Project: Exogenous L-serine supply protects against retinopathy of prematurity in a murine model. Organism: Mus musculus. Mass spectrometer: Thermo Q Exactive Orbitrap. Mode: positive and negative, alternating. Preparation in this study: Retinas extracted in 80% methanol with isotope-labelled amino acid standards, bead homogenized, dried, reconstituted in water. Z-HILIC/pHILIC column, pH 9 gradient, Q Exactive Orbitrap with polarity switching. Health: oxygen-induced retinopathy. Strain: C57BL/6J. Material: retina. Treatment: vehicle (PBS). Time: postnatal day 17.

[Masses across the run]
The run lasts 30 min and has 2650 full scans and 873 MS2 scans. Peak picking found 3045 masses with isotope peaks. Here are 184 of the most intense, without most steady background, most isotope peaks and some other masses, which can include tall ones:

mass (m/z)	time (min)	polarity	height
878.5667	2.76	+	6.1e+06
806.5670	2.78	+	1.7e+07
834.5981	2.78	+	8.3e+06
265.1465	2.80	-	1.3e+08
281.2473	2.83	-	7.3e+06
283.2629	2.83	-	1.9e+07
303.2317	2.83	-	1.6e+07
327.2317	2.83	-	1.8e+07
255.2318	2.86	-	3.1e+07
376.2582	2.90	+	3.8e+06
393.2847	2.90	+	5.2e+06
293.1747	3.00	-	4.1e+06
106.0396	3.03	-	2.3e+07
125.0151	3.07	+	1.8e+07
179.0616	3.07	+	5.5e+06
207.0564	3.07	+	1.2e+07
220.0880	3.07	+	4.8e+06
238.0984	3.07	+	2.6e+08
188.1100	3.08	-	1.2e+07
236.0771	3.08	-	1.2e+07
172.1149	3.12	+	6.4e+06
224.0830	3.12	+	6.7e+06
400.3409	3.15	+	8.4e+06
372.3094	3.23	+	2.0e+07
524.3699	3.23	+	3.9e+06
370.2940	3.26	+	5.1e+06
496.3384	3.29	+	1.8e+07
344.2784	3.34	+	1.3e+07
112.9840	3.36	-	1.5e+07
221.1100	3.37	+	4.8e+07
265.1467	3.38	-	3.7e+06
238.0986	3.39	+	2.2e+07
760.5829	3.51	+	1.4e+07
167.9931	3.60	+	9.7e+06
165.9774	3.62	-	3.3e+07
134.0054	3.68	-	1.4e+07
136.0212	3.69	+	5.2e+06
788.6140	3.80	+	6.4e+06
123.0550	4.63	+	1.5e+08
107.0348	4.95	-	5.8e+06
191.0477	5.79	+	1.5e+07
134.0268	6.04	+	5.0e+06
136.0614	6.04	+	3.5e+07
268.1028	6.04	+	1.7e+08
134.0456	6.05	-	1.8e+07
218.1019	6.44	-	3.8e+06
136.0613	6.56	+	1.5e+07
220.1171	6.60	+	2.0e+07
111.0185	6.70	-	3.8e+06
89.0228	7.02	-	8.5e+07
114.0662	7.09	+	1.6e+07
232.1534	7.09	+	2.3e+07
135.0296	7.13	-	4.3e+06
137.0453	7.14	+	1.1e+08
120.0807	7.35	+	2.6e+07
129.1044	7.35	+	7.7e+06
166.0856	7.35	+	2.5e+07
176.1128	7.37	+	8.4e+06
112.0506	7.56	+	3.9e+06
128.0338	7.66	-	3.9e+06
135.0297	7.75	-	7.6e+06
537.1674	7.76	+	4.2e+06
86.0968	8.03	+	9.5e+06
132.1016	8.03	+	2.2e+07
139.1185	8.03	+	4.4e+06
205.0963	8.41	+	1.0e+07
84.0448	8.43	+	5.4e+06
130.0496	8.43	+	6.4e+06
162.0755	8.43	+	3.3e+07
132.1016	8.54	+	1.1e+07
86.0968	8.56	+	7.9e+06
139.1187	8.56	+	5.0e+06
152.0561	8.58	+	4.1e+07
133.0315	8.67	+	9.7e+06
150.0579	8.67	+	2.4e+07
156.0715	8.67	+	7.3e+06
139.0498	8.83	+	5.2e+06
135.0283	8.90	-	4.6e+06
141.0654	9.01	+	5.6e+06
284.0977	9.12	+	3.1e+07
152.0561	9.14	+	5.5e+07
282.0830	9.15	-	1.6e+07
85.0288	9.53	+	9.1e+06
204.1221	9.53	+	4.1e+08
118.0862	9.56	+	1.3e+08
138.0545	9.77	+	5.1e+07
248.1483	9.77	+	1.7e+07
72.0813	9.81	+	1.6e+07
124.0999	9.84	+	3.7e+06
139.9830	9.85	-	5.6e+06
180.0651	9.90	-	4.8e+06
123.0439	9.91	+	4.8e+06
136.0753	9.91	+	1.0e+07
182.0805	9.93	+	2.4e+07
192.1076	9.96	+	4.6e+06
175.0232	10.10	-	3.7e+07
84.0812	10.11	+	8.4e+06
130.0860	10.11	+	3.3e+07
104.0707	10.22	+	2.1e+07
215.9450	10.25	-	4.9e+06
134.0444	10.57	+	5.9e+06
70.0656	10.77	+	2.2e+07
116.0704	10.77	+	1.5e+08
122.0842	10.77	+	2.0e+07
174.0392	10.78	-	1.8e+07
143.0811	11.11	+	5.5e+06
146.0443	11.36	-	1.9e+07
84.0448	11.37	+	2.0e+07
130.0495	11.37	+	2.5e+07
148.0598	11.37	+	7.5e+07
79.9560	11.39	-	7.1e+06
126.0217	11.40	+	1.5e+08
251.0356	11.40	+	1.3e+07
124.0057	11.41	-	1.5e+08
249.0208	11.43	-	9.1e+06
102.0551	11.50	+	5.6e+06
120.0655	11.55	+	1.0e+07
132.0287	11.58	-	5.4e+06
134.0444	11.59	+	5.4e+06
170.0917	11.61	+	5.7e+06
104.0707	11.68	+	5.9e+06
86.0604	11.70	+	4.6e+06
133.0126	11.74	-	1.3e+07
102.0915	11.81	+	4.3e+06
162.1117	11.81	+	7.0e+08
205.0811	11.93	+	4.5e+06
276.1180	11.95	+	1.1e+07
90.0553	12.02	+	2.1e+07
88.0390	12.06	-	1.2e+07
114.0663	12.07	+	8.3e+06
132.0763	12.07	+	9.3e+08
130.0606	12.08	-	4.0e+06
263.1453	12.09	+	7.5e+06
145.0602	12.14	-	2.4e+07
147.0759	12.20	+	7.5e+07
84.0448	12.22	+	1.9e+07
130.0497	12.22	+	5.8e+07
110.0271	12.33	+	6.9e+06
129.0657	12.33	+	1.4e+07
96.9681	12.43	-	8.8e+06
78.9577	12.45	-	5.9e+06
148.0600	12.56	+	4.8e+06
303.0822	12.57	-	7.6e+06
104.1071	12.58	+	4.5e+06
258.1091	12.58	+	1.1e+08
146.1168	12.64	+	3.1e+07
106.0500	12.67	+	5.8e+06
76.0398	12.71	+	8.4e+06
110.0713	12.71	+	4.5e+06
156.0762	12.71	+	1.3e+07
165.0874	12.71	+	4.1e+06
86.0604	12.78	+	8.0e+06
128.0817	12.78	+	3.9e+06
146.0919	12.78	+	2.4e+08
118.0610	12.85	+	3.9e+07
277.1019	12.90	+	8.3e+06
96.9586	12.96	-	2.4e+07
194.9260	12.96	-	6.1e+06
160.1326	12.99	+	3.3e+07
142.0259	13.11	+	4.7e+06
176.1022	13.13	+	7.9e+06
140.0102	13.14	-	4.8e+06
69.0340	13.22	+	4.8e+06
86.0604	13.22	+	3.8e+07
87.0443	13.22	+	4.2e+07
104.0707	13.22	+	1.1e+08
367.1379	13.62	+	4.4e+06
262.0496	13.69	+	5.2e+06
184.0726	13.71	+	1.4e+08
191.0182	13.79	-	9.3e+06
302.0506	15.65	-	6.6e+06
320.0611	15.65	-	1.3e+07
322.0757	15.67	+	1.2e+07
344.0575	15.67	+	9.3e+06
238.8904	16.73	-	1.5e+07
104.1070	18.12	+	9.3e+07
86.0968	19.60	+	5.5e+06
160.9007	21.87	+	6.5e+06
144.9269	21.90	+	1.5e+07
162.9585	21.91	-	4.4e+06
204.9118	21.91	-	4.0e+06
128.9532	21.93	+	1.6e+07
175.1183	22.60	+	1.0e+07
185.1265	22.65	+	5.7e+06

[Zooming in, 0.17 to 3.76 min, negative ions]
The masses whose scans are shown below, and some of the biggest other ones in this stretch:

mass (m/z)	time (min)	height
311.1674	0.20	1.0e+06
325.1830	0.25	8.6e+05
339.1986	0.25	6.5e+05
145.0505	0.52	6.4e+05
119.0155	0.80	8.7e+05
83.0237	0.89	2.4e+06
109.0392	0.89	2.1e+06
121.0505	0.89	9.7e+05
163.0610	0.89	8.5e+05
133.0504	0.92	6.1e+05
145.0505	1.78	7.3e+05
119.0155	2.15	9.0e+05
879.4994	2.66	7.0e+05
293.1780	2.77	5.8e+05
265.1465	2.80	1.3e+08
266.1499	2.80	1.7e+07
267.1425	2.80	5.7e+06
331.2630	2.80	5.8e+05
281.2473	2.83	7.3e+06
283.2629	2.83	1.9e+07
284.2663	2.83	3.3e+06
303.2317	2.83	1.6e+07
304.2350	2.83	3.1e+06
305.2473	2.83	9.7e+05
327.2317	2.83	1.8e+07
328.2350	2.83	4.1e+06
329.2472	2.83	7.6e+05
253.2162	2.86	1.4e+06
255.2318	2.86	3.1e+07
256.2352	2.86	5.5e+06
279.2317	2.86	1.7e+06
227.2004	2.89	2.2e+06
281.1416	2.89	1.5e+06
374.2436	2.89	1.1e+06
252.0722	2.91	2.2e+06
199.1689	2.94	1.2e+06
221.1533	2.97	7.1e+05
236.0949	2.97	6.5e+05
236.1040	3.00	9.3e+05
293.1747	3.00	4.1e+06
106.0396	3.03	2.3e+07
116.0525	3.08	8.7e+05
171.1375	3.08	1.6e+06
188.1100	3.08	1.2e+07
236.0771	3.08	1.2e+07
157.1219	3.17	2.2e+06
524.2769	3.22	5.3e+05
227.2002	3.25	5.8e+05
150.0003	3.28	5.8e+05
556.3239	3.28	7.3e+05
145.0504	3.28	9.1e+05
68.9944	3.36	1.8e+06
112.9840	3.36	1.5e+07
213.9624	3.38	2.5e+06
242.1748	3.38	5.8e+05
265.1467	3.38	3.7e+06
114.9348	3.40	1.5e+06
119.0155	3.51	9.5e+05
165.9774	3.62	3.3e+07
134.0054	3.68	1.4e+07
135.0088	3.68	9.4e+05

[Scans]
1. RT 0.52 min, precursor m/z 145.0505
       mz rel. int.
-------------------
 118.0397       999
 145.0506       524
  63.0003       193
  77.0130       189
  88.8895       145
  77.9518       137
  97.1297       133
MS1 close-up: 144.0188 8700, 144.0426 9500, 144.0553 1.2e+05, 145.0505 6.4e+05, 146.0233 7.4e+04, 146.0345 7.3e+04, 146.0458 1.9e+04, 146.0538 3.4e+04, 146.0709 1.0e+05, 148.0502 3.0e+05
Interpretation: Ion formula probably C6H9O4-. A better scan would help confirm this. Much of the strong signal is not assigned to this ion.

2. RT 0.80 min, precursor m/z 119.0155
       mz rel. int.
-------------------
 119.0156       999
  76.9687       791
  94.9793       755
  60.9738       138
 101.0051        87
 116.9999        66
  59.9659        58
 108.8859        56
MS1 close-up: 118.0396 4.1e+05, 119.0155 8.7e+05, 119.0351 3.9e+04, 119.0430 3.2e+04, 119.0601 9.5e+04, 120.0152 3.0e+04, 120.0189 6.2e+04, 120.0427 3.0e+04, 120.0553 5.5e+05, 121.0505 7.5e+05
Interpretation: Reads as inorganic or metal-containing ion. Confidence 0.80.

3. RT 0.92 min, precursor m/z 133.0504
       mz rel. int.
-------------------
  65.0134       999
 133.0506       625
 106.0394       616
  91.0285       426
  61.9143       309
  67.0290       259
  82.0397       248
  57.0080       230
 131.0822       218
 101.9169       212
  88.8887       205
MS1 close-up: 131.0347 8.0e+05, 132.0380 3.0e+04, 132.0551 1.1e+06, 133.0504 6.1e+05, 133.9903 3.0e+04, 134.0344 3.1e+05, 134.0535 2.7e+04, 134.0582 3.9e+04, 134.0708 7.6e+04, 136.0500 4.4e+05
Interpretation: Losses from the precursor: HCN to 106.0394.

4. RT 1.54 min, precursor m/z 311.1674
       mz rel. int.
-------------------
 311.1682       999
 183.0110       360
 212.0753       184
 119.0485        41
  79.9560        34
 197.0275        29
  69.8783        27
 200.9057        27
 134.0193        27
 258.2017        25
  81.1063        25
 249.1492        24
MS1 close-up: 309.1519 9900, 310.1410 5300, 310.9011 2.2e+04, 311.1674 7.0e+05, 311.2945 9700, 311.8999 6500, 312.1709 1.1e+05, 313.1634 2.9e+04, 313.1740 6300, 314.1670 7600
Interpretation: Ion C17H27O3S-, likely [M-H]- of C17H28O3S; structure open.

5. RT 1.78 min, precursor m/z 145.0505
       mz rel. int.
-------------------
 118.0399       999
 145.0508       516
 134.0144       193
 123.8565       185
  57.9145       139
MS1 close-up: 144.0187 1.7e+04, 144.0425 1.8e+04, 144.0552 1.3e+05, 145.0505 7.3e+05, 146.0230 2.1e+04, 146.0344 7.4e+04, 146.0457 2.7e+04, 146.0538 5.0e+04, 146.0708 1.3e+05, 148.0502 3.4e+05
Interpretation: Ion formula probably C6H9O4-. Much of the strong signal is not assigned to this ion.

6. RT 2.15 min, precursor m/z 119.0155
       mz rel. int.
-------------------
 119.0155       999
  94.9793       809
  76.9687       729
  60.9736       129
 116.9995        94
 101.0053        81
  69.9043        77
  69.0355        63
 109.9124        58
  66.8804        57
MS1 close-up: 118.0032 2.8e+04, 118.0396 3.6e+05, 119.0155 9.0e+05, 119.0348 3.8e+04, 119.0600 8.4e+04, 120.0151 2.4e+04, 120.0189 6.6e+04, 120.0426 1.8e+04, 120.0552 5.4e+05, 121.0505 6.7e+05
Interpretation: Reads as inorganic or metal-containing ion. Confidence 0.80.

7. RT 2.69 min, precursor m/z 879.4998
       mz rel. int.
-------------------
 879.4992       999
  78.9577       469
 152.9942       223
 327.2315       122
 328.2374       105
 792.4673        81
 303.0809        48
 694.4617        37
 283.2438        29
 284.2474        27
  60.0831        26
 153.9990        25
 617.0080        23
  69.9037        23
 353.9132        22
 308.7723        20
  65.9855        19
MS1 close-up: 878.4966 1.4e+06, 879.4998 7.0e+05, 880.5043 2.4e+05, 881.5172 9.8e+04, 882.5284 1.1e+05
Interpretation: Ion formula probably C47H76O13P-.

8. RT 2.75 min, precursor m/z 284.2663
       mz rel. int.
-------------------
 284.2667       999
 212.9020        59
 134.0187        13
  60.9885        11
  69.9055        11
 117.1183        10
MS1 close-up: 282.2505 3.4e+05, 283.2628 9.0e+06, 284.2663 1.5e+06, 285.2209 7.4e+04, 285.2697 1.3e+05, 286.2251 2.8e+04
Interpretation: Ion formula probably C18H35O2-. The selected precursor is its M+1 isotope peak.

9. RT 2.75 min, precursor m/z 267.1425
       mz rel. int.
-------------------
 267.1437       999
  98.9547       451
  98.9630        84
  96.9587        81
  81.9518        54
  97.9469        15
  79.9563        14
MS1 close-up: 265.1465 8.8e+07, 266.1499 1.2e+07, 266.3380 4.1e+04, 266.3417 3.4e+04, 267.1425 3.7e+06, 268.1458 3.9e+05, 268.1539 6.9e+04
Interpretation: Reads as inorganic or metal-containing ion. Confidence 0.80.

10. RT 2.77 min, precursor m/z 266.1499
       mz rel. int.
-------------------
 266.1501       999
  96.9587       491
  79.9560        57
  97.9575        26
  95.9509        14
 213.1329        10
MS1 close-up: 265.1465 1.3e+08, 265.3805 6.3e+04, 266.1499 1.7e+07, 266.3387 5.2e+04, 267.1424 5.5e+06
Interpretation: Reads as inorganic or metal-containing ion. Confidence 0.80.

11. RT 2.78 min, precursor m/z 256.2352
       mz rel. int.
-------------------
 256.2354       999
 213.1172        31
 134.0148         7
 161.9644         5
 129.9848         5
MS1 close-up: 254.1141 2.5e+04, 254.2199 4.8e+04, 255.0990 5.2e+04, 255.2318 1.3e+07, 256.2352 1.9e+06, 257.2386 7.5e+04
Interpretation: Ion formula probably C16H31O2-. The selected precursor is its M+1 isotope peak.

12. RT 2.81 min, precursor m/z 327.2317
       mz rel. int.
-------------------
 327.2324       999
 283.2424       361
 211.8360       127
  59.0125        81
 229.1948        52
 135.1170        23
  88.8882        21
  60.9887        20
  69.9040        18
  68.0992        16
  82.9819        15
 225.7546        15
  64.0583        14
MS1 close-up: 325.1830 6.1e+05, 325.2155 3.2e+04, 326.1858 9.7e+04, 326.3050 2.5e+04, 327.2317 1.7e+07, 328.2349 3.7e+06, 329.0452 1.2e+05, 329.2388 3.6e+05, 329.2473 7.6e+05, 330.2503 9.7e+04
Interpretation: Losses from the precursor: CO2 to 283.2424. Ion C22H31O2-, likely [M-H]- of C22H32O2; structure open. A better scan would help confirm this. Confidence 0.72.

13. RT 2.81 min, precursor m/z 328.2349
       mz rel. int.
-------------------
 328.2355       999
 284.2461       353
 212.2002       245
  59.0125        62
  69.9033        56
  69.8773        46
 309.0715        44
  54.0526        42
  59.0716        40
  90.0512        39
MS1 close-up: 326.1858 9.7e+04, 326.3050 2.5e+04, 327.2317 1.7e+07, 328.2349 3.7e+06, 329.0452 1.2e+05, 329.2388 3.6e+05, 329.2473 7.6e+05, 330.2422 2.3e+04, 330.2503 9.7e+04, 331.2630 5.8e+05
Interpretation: Losses from the precursor: CO2 to 284.2461. Ion formula probably C22H31O2-. The selected precursor is its M+1 isotope peak.

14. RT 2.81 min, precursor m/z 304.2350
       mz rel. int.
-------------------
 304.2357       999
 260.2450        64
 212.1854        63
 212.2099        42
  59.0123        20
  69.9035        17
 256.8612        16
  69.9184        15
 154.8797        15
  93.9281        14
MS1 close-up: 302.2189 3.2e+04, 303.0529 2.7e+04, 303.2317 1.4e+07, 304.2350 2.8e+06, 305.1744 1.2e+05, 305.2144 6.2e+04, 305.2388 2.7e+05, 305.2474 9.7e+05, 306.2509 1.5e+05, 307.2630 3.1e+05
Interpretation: Ion formula probably C20H31O2-. The selected precursor is its M+1 isotope peak.

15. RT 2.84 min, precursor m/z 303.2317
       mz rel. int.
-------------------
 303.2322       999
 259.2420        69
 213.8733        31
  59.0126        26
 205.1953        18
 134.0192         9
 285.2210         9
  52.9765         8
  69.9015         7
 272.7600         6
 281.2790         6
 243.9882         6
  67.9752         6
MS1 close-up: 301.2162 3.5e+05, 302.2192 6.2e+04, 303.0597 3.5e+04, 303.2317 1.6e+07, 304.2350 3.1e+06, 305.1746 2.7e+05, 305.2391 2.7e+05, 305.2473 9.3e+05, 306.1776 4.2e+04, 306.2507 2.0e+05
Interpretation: Ion formula probably C20H31O2-. A better scan would help confirm this.

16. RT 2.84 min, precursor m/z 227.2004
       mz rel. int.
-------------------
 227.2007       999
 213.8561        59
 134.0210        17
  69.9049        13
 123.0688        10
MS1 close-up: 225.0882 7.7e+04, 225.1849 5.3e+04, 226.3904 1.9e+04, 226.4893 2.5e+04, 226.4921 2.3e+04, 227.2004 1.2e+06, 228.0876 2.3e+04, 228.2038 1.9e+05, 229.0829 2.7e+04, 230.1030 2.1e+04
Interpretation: Ion formula probably C14H27O2-.

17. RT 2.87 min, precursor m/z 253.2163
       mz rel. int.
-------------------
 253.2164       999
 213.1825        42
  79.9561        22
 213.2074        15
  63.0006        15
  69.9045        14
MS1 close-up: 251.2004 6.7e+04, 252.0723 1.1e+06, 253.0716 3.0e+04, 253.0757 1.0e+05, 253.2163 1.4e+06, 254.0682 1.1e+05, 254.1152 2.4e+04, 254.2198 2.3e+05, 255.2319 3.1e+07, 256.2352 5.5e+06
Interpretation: The ion is C16H29O2-.

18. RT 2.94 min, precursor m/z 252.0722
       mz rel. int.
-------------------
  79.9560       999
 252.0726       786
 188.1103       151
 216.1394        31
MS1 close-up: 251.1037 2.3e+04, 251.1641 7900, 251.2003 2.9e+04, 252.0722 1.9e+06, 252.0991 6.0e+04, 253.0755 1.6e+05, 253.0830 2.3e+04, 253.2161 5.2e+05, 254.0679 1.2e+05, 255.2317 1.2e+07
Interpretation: The ion is C9H18NO3S2-. A better scan would help confirm this.

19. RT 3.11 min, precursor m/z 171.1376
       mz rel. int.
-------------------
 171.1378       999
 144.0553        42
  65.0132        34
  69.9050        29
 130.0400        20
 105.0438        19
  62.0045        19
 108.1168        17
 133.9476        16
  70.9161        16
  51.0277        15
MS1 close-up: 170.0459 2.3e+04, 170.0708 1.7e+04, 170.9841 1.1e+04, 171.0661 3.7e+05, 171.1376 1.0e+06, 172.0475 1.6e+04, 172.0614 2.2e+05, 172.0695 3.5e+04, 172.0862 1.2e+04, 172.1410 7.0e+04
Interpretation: Ion formula probably C10H19O2-. A better scan would help confirm this.

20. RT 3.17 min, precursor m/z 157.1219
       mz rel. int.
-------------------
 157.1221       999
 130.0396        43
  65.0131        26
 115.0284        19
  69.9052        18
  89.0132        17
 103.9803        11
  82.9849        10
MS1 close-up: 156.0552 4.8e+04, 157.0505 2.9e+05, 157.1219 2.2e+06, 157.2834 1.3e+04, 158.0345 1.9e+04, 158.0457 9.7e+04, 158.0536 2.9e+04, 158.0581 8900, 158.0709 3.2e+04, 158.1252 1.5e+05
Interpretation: Ion C9H17O2-, likely [M-H]- of C9H18O2; structure open.

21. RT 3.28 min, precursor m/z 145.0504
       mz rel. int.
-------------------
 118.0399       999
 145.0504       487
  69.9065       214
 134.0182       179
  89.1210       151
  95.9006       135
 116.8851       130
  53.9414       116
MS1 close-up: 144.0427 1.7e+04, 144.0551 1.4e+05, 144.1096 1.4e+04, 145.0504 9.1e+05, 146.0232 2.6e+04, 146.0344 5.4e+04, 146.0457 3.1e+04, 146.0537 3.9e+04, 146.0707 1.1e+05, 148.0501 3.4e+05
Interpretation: Ion formula probably C6H9O4-. A better scan would help confirm this. Much of the strong signal is not assigned to this ion.

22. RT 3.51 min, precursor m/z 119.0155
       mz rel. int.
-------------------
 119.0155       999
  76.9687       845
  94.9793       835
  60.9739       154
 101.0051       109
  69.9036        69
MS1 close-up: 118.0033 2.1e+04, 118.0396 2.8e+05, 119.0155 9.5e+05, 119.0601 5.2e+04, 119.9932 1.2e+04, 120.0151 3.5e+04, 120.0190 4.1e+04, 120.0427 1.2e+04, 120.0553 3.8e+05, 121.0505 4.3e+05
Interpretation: Reads as inorganic or metal-containing ion. Confidence 0.80.

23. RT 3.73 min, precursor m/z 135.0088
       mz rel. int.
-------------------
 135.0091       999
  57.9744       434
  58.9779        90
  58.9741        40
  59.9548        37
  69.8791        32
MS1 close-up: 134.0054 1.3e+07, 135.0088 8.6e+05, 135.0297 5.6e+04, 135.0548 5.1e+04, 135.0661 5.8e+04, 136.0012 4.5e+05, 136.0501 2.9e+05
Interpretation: Reads as inorganic or metal-containing ion. Confidence 0.80.

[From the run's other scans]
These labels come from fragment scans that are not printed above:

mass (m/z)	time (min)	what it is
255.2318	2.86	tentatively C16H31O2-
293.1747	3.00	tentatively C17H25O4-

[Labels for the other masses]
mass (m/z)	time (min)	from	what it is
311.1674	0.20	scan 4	probably C17H28O3S [M-H]-
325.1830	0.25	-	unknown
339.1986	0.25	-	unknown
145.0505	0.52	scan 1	tentatively C6H9O4- (the spectrum may be mixed)
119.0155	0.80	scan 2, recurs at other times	probably an inorganic or metal-containing ion (perhaps background, or a peak's tail)
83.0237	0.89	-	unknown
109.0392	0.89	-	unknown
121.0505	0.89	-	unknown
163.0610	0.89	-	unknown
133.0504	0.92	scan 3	unknown
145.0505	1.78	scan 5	tentatively C6H9O4- (the spectrum may be mixed)
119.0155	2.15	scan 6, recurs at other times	probably an inorganic or metal-containing ion (perhaps background, or a peak's tail)
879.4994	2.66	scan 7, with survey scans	probably an isotope peak of 878.4960, and not the ion that its scan alone suggests
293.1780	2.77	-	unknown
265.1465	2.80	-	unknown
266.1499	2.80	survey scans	probably an isotope peak of 265.1465
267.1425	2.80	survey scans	probably an isotope peak of 265.1465
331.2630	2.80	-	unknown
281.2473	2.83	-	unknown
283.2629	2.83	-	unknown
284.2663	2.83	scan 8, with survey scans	probably an isotope peak of 283.2629
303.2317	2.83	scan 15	tentatively C20H31O2-
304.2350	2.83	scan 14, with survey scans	probably an isotope peak of 303.2317
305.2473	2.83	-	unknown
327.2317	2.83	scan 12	probably C22H32O2 [M-H]-
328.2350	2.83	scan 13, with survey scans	probably an isotope peak of 327.2317
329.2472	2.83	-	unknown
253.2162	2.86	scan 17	probably C16H29O2-
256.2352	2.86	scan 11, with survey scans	probably an isotope peak of 255.2318
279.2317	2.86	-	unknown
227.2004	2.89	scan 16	tentatively C14H27O2-
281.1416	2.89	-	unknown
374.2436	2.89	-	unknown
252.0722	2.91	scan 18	probably C9H18NO3S2-
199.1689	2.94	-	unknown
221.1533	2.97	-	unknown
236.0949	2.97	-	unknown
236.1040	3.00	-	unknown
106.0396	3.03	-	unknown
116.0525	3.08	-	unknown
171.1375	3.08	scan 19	tentatively C10H19O2-
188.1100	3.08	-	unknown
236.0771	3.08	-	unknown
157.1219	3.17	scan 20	probably C9H18O2 [M-H]-
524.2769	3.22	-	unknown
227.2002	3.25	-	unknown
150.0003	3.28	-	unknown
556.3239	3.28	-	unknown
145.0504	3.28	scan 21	tentatively C6H9O4- (the spectrum may be mixed)
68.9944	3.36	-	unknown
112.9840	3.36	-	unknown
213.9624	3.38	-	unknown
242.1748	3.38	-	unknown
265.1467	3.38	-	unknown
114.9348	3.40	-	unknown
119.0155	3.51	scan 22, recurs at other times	probably an inorganic or metal-containing ion (perhaps background, or a peak's tail)
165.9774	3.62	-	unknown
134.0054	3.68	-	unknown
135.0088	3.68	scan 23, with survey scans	probably an isotope peak of 134.0054